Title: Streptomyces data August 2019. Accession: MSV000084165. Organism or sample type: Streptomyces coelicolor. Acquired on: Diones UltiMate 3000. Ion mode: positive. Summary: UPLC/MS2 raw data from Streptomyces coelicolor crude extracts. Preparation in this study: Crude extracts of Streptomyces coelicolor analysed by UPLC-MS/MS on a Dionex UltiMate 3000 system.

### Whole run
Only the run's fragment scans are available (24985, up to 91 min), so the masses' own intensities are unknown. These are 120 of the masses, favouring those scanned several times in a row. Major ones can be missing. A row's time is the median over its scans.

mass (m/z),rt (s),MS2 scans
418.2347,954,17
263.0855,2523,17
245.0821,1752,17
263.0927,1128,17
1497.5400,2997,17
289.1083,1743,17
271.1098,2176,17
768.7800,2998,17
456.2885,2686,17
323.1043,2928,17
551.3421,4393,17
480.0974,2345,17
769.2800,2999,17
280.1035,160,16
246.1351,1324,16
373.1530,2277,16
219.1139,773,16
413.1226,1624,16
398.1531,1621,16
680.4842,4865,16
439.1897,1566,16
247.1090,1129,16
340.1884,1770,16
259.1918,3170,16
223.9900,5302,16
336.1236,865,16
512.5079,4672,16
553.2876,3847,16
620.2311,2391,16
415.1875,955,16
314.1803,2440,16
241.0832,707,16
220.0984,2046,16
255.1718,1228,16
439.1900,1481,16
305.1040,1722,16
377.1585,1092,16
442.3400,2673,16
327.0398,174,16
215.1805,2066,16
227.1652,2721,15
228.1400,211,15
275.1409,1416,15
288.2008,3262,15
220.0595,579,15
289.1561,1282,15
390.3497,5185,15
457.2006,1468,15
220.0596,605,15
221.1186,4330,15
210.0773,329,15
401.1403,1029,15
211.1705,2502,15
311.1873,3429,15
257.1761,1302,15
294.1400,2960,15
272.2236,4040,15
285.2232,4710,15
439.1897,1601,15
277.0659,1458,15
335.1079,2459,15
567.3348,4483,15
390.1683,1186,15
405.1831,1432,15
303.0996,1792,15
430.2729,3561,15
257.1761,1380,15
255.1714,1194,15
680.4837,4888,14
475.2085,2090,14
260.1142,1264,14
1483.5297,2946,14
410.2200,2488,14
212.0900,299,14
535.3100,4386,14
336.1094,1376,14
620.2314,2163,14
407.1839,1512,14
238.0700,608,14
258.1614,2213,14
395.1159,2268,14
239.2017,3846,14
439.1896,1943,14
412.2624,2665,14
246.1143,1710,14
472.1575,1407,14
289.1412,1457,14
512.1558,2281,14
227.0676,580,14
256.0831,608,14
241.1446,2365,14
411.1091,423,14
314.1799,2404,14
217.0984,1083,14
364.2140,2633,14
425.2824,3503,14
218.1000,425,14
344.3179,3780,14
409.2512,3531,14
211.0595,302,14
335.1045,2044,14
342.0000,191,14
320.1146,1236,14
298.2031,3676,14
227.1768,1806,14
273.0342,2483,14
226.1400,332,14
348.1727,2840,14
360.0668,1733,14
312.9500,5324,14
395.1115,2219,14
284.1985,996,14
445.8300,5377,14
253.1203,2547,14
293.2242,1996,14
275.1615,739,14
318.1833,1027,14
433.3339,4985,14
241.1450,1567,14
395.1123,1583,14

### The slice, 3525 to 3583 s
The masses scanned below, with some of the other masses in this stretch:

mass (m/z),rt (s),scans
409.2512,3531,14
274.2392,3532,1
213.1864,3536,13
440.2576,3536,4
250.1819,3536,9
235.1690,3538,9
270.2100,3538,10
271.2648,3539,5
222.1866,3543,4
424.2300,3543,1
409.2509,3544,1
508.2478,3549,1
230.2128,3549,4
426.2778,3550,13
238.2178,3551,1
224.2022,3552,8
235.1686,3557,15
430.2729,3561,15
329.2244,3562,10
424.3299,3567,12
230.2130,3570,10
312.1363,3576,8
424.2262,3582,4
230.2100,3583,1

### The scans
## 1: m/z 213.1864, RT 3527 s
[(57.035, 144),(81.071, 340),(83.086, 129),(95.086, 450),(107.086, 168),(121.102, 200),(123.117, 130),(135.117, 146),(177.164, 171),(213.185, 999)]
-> Ion C13H25O2+, likely [M+H]+ of C13H24O2; structure open.
Fragment ions:
  213.185 precursor
  177.164 C13H21+ (2 H2O lost)
  135.117 C10H15+
  123.117 C9H15+ (C4H10O2 lost)
  107.086 C8H11+
  95.086 C7H11+ (C6H14O2 lost)
  83.086 C6H11+ (C7H14O2 lost)
  81.071 C6H9+ (C7H16O2 lost)
  57.035 C3H5O+ (C10H20O lost)

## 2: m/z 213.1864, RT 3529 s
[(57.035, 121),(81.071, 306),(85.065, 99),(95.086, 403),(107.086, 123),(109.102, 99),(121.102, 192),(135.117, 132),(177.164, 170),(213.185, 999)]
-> Ion C13H25O2+, likely [M+H]+ of C13H24O2; structure open.
Fragment ions:
  213.185 precursor
  177.164 C13H21+ (2 H2O lost)
  135.117 C10H15+
  109.102 C8H13+ (C5H12O2 lost)
  107.086 C8H11+
  95.086 C7H11+ (C6H14O2 lost)
  85.065 C5H9O+ (C8H16O lost)
  81.071 C6H9+ (C7H16O2 lost)
  57.035 C3H5O+ (C10H20O lost)

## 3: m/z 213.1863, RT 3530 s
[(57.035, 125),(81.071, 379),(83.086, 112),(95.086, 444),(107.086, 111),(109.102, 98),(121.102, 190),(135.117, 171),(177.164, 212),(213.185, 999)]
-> Ion C13H25O2+, likely [M+H]+ of C13H24O2; structure open.
Fragment ions:
  213.185 precursor
  177.164 C13H21+ (2 H2O lost)
  135.117 C10H15+
  109.102 C8H13+ (C5H12O2 lost)
  107.086 C8H11+
  95.086 C7H11+ (C6H14O2 lost)
  83.086 C6H11+ (C7H14O2 lost)
  81.071 C6H9+ (C7H16O2 lost)
  57.035 C3H5O+ (C10H20O lost)

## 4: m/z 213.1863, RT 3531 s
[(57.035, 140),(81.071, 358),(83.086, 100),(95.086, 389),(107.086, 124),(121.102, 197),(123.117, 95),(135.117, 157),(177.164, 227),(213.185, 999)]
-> Ion C13H25O2+, likely [M+H]+ of C13H24O2; structure open.
Fragment ions:
  213.185 precursor
  177.164 C13H21+ (2 H2O lost)
  135.117 C10H15+
  123.117 C9H15+ (C4H10O2 lost)
  107.086 C8H11+
  95.086 C7H11+ (C6H14O2 lost)
  83.086 C6H11+ (C7H14O2 lost)
  81.071 C6H9+ (C7H16O2 lost)
  57.035 C3H5O+ (C10H20O lost)

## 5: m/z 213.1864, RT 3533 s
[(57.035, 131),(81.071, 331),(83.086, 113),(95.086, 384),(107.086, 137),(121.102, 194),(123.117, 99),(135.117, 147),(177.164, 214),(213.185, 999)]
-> Ion C13H25O2+, likely [M+H]+ of C13H24O2; structure open.
Fragment ions:
  213.185 precursor
  177.164 C13H21+ (2 H2O lost)
  135.117 C10H15+
  123.117 C9H15+ (C4H10O2 lost)
  107.086 C8H11+
  95.086 C7H11+ (C6H14O2 lost)
  83.086 C6H11+ (C7H14O2 lost)
  81.071 C6H9+ (C7H16O2 lost)
  57.035 C3H5O+ (C10H20O lost)

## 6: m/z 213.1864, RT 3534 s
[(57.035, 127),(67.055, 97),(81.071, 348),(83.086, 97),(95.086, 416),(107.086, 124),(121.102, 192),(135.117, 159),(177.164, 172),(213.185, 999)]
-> Ion C13H25O2+, likely [M+H]+ of C13H24O2; structure open.
Fragment ions:
  213.185 precursor
  177.164 C13H21+ (2 H2O lost)
  135.117 C10H15+
  107.086 C8H11+
  95.086 C7H11+ (C6H14O2 lost)
  83.086 C6H11+ (C7H14O2 lost)
  81.071 C6H9+ (C7H16O2 lost)
  67.055 C5H7+ (C8H18O2 lost)
  57.035 C3H5O+ (C10H20O lost)

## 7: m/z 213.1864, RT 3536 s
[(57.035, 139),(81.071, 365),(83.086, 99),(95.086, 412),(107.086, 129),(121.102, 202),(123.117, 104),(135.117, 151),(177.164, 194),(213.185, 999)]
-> Ion C13H25O2+, likely [M+H]+ of C13H24O2; structure open.
Fragment ions:
  213.185 precursor
  177.164 C13H21+ (2 H2O lost)
  135.117 C10H15+
  123.117 C9H15+ (C4H10O2 lost)
  107.086 C8H11+
  95.086 C7H11+ (C6H14O2 lost)
  83.086 C6H11+ (C7H14O2 lost)
  81.071 C6H9+ (C7H16O2 lost)
  57.035 C3H5O+ (C10H20O lost)

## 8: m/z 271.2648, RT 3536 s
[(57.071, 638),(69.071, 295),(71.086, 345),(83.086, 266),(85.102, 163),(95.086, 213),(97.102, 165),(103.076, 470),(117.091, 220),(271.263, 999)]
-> Ion C17H35O2+, likely [M+H]+ of C17H34O2; structure open. Class: Fatty Acyls.
Fragment ions:
  271.263 precursor
  117.091 C6H13O2+ (C11H22 lost)
  103.076 C5H11O2+ (C12H24 lost)
  97.102 C7H13+ (C10H22O2 lost)
  95.086 C7H11+
  85.102 C6H13+ (C11H22O2 lost)
  83.086 C6H11+ (C11H24O2 lost)
  71.086 C5H11+
  69.071 C5H9+
  57.071 C4H9+
Candidates for C17H34O2 [M+H]+, with the chance of each:
  Methyl hexadecanoate, CCCCCCCCCCCCCCCC(=O)OC, p=0.38
  other, p=0.62

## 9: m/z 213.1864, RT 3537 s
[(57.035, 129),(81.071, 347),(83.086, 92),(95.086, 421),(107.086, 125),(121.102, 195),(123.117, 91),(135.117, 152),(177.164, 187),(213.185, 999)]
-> Ion C13H25O2+, likely [M+H]+ of C13H24O2; structure open.
Fragment ions:
  213.185 precursor
  177.164 C13H21+ (2 H2O lost)
  135.117 C10H15+
  123.117 C9H15+ (C4H10O2 lost)
  107.086 C8H11+
  95.086 C7H11+ (C6H14O2 lost)
  83.086 C6H11+ (C7H14O2 lost)
  81.071 C6H9+ (C7H16O2 lost)
  57.035 C3H5O+ (C10H20O lost)

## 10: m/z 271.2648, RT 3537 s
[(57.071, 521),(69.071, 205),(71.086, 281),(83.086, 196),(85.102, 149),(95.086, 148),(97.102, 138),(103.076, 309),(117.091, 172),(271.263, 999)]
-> Ion C17H35O2+, likely [M+H]+ of C17H34O2; structure open. Class: Fatty Acyls.
Fragment ions:
  271.263 precursor
  117.091 C6H13O2+ (C11H22 lost)
  103.076 C5H11O2+ (C12H24 lost)
  97.102 C7H13+ (C10H22O2 lost)
  95.086 C7H11+
  85.102 C6H13+ (C11H22O2 lost)
  83.086 C6H11+ (C11H24O2 lost)
  71.086 C5H11+
  69.071 C5H9+
  57.071 C4H9+
Candidates for C17H34O2 [M+H]+, with the chance of each:
  Methyl hexadecanoate, CCCCCCCCCCCCCCCC(=O)OC, p=0.37
  other, p=0.63

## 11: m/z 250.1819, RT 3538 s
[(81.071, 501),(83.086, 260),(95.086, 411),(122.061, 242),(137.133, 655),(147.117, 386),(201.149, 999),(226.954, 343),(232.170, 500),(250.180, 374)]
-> Ion C15H24NO2+, likely [M+H]+ of C15H23NO2; structure open.
Fragment ions:
  250.180 precursor
  232.170 C15H22NO+ (H2O lost)
  147.117 C11H15+ (C4H9NO2 lost)
  137.133 C10H17+ (C5H7NO2 lost)
  122.061 C7H8NO+ (C8H16O lost)
  95.086 C7H11+ (C8H13NO2 lost)
  83.086 C6H11+ (C9H13NO2 lost)
  81.071 C6H9+ (C9H15NO2 lost)

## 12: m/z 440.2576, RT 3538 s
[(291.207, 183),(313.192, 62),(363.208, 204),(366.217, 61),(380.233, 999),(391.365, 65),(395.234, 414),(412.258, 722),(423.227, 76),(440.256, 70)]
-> Best ion formula, uncertain: C25H34N3O4+.
Fragment ions:
  440.256 precursor
  423.227 C25H31N2O4+ (NH3 lost)
  395.234 C24H31N2O3+ (CH3NO lost)
  380.233 C23H30N3O2+ (C2H4O2 lost)
  366.217 C22H28N3O2+ (C3H6O2 lost)
  363.208 C23H27N2O2+ (C2H7NO2 lost)
  313.192 C19H25N2O2+ (C6H9NO2 lost)
  291.207 C17H27N2O2+ (C8H7NO2 lost)

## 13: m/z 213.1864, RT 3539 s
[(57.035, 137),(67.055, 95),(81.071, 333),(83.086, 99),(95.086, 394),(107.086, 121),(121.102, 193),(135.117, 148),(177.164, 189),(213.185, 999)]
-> Ion C13H25O2+, likely [M+H]+ of C13H24O2; structure open.
Fragment ions:
  213.185 precursor
  177.164 C13H21+ (2 H2O lost)
  135.117 C10H15+
  107.086 C8H11+
  95.086 C7H11+ (C6H14O2 lost)
  83.086 C6H11+ (C7H14O2 lost)
  81.071 C6H9+ (C7H16O2 lost)
  67.055 C5H7+ (C8H18O2 lost)
  57.035 C3H5O+ (C10H20O lost)

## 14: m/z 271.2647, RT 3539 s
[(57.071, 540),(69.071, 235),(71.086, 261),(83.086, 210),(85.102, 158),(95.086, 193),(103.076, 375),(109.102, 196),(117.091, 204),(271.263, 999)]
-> Ion C17H35O2+, likely [M+H]+ of C17H34O2; structure open. Class: Fatty Acyls.
Fragment ions:
  271.263 precursor
  117.091 C6H13O2+ (C11H22 lost)
  109.102 C8H13+
  103.076 C5H11O2+ (C12H24 lost)
  95.086 C7H11+
  85.102 C6H13+ (C11H22O2 lost)
  83.086 C6H11+ (C11H24O2 lost)
  71.086 C5H11+
  69.071 C5H9+
  57.071 C4H9+
Candidates for C17H34O2 [M+H]+, with the chance of each:
  Methyl hexadecanoate, CCCCCCCCCCCCCCCC(=O)OC, p=0.37
  other, p=0.63

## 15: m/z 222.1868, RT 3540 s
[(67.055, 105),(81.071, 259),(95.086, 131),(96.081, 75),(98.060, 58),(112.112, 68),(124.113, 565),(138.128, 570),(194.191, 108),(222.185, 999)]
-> Composition C14H24NO+; not identified further.
Fragment ions:
  222.185 precursor
  194.191 C13H24N+ (CO lost)
  138.128 C9H16N+ (C5H8O lost)
  124.113 C8H14N+ (C6H10O lost)
  112.112 C7H14N+ (C7H10O lost)
  98.060 C5H8NO+ (C9H16 lost)
  96.081 C6H10N+ (C8H14O lost)
  95.086 C7H11+ (C7H13NO lost)
  81.071 C6H9+ (C8H15NO lost)
  67.055 C5H7+ (C9H17NO lost)

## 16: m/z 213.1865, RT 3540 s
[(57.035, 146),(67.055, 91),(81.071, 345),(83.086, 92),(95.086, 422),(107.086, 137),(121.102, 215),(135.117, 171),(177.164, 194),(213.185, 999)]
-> Ion C13H25O2+, likely [M+H]+ of C13H24O2; structure open.
Fragment ions:
  213.185 precursor
  177.164 C13H21+ (2 H2O lost)
  135.117 C10H15+
  107.086 C8H11+
  95.086 C7H11+ (C6H14O2 lost)
  83.086 C6H11+ (C7H14O2 lost)
  81.071 C6H9+ (C7H16O2 lost)
  67.055 C5H7+ (C8H18O2 lost)
  57.035 C3H5O+ (C10H20O lost)

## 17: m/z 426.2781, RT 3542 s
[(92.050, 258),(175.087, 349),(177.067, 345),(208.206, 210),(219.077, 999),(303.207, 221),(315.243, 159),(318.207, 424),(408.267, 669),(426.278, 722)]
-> Best ion formula, uncertain: C25H36N3O3+. This ion alone may not settle the call.
Fragment ions:
  426.278 precursor
  408.267 C25H34N3O2+ (H2O lost)
  318.207 C19H28NO3+ (C6H8N2 lost)
  315.243 C20H31N2O+ (C5H5NO2 lost)
  303.207 C18H27N2O2+ (C7H9NO lost)
  219.077 C11H11N2O3+
  208.206 C14H26N+
  177.067 C9H9N2O2+
  175.087 C10H11N2O+
  92.050 C6H6N+

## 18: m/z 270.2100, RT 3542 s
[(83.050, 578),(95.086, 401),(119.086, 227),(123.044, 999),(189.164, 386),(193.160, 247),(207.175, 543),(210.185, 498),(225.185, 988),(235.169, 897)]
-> Formula: undetermined. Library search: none.

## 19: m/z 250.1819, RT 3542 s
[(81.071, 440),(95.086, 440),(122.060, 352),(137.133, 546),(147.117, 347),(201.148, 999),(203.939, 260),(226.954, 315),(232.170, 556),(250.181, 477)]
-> Ion C15H24NO2+, likely [M+H]+ of C15H23NO2; structure open.
Fragment ions:
  250.181 precursor
  232.170 C15H22NO+ (H2O lost)
  147.117 C11H15+ (C4H9NO2 lost)
  137.133 C10H17+ (C5H7NO2 lost)
  122.060 C7H8NO+ (C8H16O lost)
  95.086 C7H11+ (C8H13NO2 lost)
  81.071 C6H9+ (C9H15NO2 lost)

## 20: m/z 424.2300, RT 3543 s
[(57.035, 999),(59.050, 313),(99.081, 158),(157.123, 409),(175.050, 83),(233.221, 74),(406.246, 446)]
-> Low-mass fragments fit 99.081 C6H11O+, 59.050 C3H7O+. Formula: undetermined. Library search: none.

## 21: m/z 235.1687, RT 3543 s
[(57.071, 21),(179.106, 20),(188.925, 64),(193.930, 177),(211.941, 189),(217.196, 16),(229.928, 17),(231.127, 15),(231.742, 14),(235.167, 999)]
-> Composition C13H24NaO2+; not identified further. This ion alone may not settle the call.

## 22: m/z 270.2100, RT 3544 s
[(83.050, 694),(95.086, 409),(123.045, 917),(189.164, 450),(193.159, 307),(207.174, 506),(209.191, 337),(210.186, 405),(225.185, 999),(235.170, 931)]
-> Formula: undetermined. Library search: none.

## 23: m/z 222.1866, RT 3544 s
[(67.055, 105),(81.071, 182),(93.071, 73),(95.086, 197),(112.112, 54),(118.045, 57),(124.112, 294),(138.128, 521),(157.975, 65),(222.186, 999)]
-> Composition C14H24NO+; not identified further.
Fragment ions:
  222.186 precursor
  138.128 C9H16N+ (C5H8O lost)
  124.112 C8H14N+ (C6H10O lost)
  112.112 C7H14N+ (C7H10O lost)
  95.086 C7H11+ (C7H13NO lost)
  93.071 C7H9+ (C7H15NO lost)
  81.071 C6H9+ (C8H15NO lost)
  67.055 C5H7+ (C9H17NO lost)

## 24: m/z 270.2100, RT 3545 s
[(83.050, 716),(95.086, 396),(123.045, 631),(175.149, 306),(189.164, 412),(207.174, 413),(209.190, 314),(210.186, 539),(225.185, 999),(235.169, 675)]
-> Best ion formula, uncertain: C15H28NO3+.
Fragment ions:
  235.169 C15H23O2+ (H2O + NH3 lost)
  225.185 C14H25O2+ (CH3NO lost)
  210.186 C13H24NO+ (C2H4O2 lost)
  209.190 C14H25O+ (CH3NO2 lost)
  207.174 C14H23O+ (CH5NO2 lost)
  189.164 C14H21+
  175.149 C13H19+
  123.045 C7H7O2+
  95.086 C7H11+ (C8H17NO3 lost)
  83.050 C5H7O+ (C10H21NO2 lost)

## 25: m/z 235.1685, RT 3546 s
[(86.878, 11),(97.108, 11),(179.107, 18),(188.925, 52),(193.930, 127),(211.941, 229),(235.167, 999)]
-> Composition C13H24NaO2+; not identified further. This ion alone may not settle the call.

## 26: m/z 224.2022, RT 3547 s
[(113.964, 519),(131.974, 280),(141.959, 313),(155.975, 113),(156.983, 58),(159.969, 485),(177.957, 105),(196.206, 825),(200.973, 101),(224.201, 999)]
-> Reads as inorganic or metal-containing ion.

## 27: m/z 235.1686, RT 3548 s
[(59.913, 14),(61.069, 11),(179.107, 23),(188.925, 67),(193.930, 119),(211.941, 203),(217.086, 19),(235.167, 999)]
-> Composition C13H24NaO2+; not identified further. This ion alone may not settle the call.

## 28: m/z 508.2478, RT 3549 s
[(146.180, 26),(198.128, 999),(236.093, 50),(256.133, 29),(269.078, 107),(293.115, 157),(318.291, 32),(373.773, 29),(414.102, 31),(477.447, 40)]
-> Ion C28H34N3O6+, likely [M+H]+ of C28H33N3O6; structure open.
Fragment ions:
  293.115 C14H17N2O5+
  269.078 C11H13N2O6+
  236.093 C12H14NO4+
  198.128 C14H16N+

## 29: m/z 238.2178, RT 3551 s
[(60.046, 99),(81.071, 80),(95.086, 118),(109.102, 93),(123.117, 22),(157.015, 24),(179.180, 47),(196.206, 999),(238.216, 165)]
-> Composition C15H28NO+; not identified further.
Fragment ions:
  238.216 precursor
  196.206 C13H26N+ (C2H2O lost)
  179.180 C13H23+ (C2H5NO lost)
  109.102 C8H13+ (C7H15NO lost)
  95.086 C7H11+ (C8H17NO lost)
  81.071 C6H9+ (C9H19NO lost)
  60.046 C2H6NO+ (C13H22 lost)

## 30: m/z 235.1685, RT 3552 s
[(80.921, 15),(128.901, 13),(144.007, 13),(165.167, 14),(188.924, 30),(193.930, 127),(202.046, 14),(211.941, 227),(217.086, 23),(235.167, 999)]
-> Composition C13H24NaO2+; not identified further. This ion alone may not settle the call.

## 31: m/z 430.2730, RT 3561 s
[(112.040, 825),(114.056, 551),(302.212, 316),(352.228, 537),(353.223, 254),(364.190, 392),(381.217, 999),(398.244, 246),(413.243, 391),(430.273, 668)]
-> Best ion formula, uncertain: C24H36N3O4+.
Fragment ions:
  430.273 precursor
  413.243 C24H33N2O4+ (NH3 lost)
  398.244 C23H32N3O3+ (CH4O lost)
  381.217 C23H29N2O3+
  353.223 C22H29N2O2+ (C2H7NO2 lost)
  352.228 C23H30NO2+ (CH6N2O2 lost)
  302.212 C19H28NO2+ (C5H8N2O2 lost)
  114.056 C5H8NO2+
  112.040 C5H6NO2+

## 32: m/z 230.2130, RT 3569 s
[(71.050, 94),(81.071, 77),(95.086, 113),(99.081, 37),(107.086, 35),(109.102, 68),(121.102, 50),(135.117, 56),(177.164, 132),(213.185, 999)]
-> Ion C13H28NO2+, likely [M+NH4]+ of C13H24O2; structure open. Class: Organooxygen compounds.
Fragment ions:
  213.185 C13H25O2+ (NH3 lost)
  177.164 C13H21+ (2 H2O + NH3 lost)
  135.117 C10H15+
  121.102 C9H13+
  109.102 C8H13+
  95.086 C7H11+
  81.071 C6H9+
  71.050 C4H7O+ (C9H21NO lost)
Candidates for C13H24O2 [M+NH4]+, with the chance of each:
  11-methyldodecane-2,10-dione, CC(=O)CCCCCCCC(=O)C(C)C, p=0.08
  tridecane-2,12-dione, CC(=O)CCCCCCCCCC(C)=O, p=0.05
  other, p=0.87

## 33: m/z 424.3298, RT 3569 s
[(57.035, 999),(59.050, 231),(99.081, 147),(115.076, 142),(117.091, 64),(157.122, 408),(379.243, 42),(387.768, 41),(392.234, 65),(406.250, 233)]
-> [M+NH4]+ of C21H42O7; best candidate, uncertain: C=CCOCC(C)OCC(C)OCC(C)OCC(C)OCC(C)OCC(C)O. Class: Organooxygen compounds.
Fragment ions:
  157.122 C9H17O2+
  117.091 C6H13O2+
  115.076 C6H11O2+
  99.081 C6H11O+
  59.050 C3H7O+
  57.035 C3H5O+
Candidates for C21H42O7 [M+NH4]+, with the chance of each:
  C=CCOCC(C)OCC(C)OCC(C)OCC(C)OCC(C)OCC(C)O, p=0.59
  C=CCOC(C)COC(C)COC(C)COC(C)COC(C)COC(C)CO (in silico), p=0.03
  other, p=0.38

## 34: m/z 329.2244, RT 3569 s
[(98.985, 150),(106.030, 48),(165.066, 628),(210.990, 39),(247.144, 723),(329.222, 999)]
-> Best ion formula, uncertain: C20H29N2O2+. A better scan would help confirm this.
Fragment ions:
  329.222 precursor
  247.144 C14H19N2O2+ (C6H10 lost)
  165.066 C8H9N2O2+ (C12H20 lost)
  106.030 C6H4NO+
Candidates for C20H28N2O2 [M+H]+, with the chance of each:
  1-N,4-N-dicyclohexylbenzene-1,4-dicarboxamide, O=C(NC1CCCCC1)c1ccc(C(=O)NC2CCCCC2)cc1, p=0.07
  4-N,4-N-dicyclohexylbenzene-1,4-dicarboxamide, NC(=O)c1ccc(C(=O)N(C2CCCCC2)C2CCCCC2)cc1, p=0.05
  other, p=0.88

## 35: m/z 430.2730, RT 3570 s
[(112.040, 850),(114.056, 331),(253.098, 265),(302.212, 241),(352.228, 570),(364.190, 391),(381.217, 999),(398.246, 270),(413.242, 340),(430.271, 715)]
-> Best ion formula, uncertain: C24H36N3O4+.
Fragment ions:
  430.271 precursor
  413.242 C24H33N2O4+ (NH3 lost)
  398.246 C23H32N3O3+ (CH4O lost)
  381.217 C23H29N2O3+
  352.228 C23H30NO2+ (CH6N2O2 lost)
  302.212 C19H28NO2+ (C5H8N2O2 lost)
  114.056 C5H8NO2+
  112.040 C5H6NO2+

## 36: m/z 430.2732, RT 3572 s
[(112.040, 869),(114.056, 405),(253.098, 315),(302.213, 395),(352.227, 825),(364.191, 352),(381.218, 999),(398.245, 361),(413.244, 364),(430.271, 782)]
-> Best ion formula, uncertain: C24H36N3O4+.
Fragment ions:
  430.271 precursor
  413.244 C24H33N2O4+ (NH3 lost)
  398.245 C23H32N3O3+ (CH4O lost)
  381.218 C23H29N2O3+
  352.227 C23H30NO2+ (CH6N2O2 lost)
  302.213 C19H28NO2+ (C5H8N2O2 lost)
  114.056 C5H8NO2+
  112.040 C5H6NO2+

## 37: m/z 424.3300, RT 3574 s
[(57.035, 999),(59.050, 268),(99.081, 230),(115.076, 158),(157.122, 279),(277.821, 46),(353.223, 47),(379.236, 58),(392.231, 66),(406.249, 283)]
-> [M+NH4]+ of C21H42O7; best candidate, uncertain: C=CCOCC(C)OCC(C)OCC(C)OCC(C)OCC(C)OCC(C)O.
Fragment ions:
  157.122 C9H17O2+
  115.076 C6H11O2+
  99.081 C6H11O+
  59.050 C3H7O+
  57.035 C3H5O+
Candidates for C21H42O7 [M+NH4]+, with the chance of each:
  C=CCOCC(C)OCC(C)OCC(C)OCC(C)OCC(C)OCC(C)O, p=0.57
  C=CCOC(C)COC(C)COC(C)COC(C)COC(C)COC(C)CO (in silico), p=0.03
  other, p=0.40

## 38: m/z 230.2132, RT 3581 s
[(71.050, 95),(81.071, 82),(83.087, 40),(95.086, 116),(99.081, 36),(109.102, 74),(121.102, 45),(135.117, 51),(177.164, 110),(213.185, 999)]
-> Composition C13H28NO2+; not identified further. Class: Organooxygen compounds.
Fragment ions:
  213.185 C13H25O2+ (NH3 lost)
  177.164 C13H21+ (2 H2O + NH3 lost)
  135.117 C10H15+
  121.102 C9H13+
  109.102 C8H13+
  95.086 C7H11+
  81.071 C6H9+
  71.050 C4H7O+ (C9H21NO lost)

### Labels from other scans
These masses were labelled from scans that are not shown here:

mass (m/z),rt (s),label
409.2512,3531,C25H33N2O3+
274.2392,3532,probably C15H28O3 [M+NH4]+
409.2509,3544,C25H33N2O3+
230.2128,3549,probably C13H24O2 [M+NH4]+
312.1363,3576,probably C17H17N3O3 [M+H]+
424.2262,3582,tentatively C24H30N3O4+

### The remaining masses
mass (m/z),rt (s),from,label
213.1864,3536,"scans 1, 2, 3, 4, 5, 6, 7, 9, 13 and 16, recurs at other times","probably C13H24O2 [M+H]+ (perhaps background, or a peak's tail)"
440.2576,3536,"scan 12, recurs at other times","tentatively C25H34N3O4+ (perhaps background, or a peak's tail)"
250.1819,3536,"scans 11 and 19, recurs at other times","probably C15H23NO2 [M+H]+ (perhaps background, or a peak's tail)"
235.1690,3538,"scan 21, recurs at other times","probably C13H24NaO2+ (perhaps background, or a peak's tail)"
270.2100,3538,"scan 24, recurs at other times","tentatively C15H28NO3+ (perhaps background, or a peak's tail)"
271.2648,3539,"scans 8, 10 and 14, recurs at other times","probably C17H34O2 [M+H]+ (perhaps background, or a peak's tail)"
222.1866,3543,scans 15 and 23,C14H24NO+
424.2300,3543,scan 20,unlabelled
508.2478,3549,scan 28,probably C28H33N3O6 [M+H]+
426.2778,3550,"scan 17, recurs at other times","tentatively C25H36N3O3+ (perhaps background, or a peak's tail)"
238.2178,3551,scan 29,C15H28NO+
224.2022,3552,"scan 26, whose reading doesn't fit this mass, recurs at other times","unlabelled (perhaps background, or a peak's tail)"
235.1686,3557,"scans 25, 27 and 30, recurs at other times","probably C13H24NaO2+ (perhaps background, or a peak's tail)"
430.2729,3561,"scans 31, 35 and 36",tentatively C24H36N3O4+
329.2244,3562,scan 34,tentatively C20H29N2O2+
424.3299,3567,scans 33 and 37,"tentatively C=CCOCC(C)OCC(C)OCC(C)OCC(C)OCC(C)OCC(C)O, C21H42O7 [M+NH4]+, usually a lab contaminant"
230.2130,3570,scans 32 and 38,probably C13H24O2 [M+NH4]+
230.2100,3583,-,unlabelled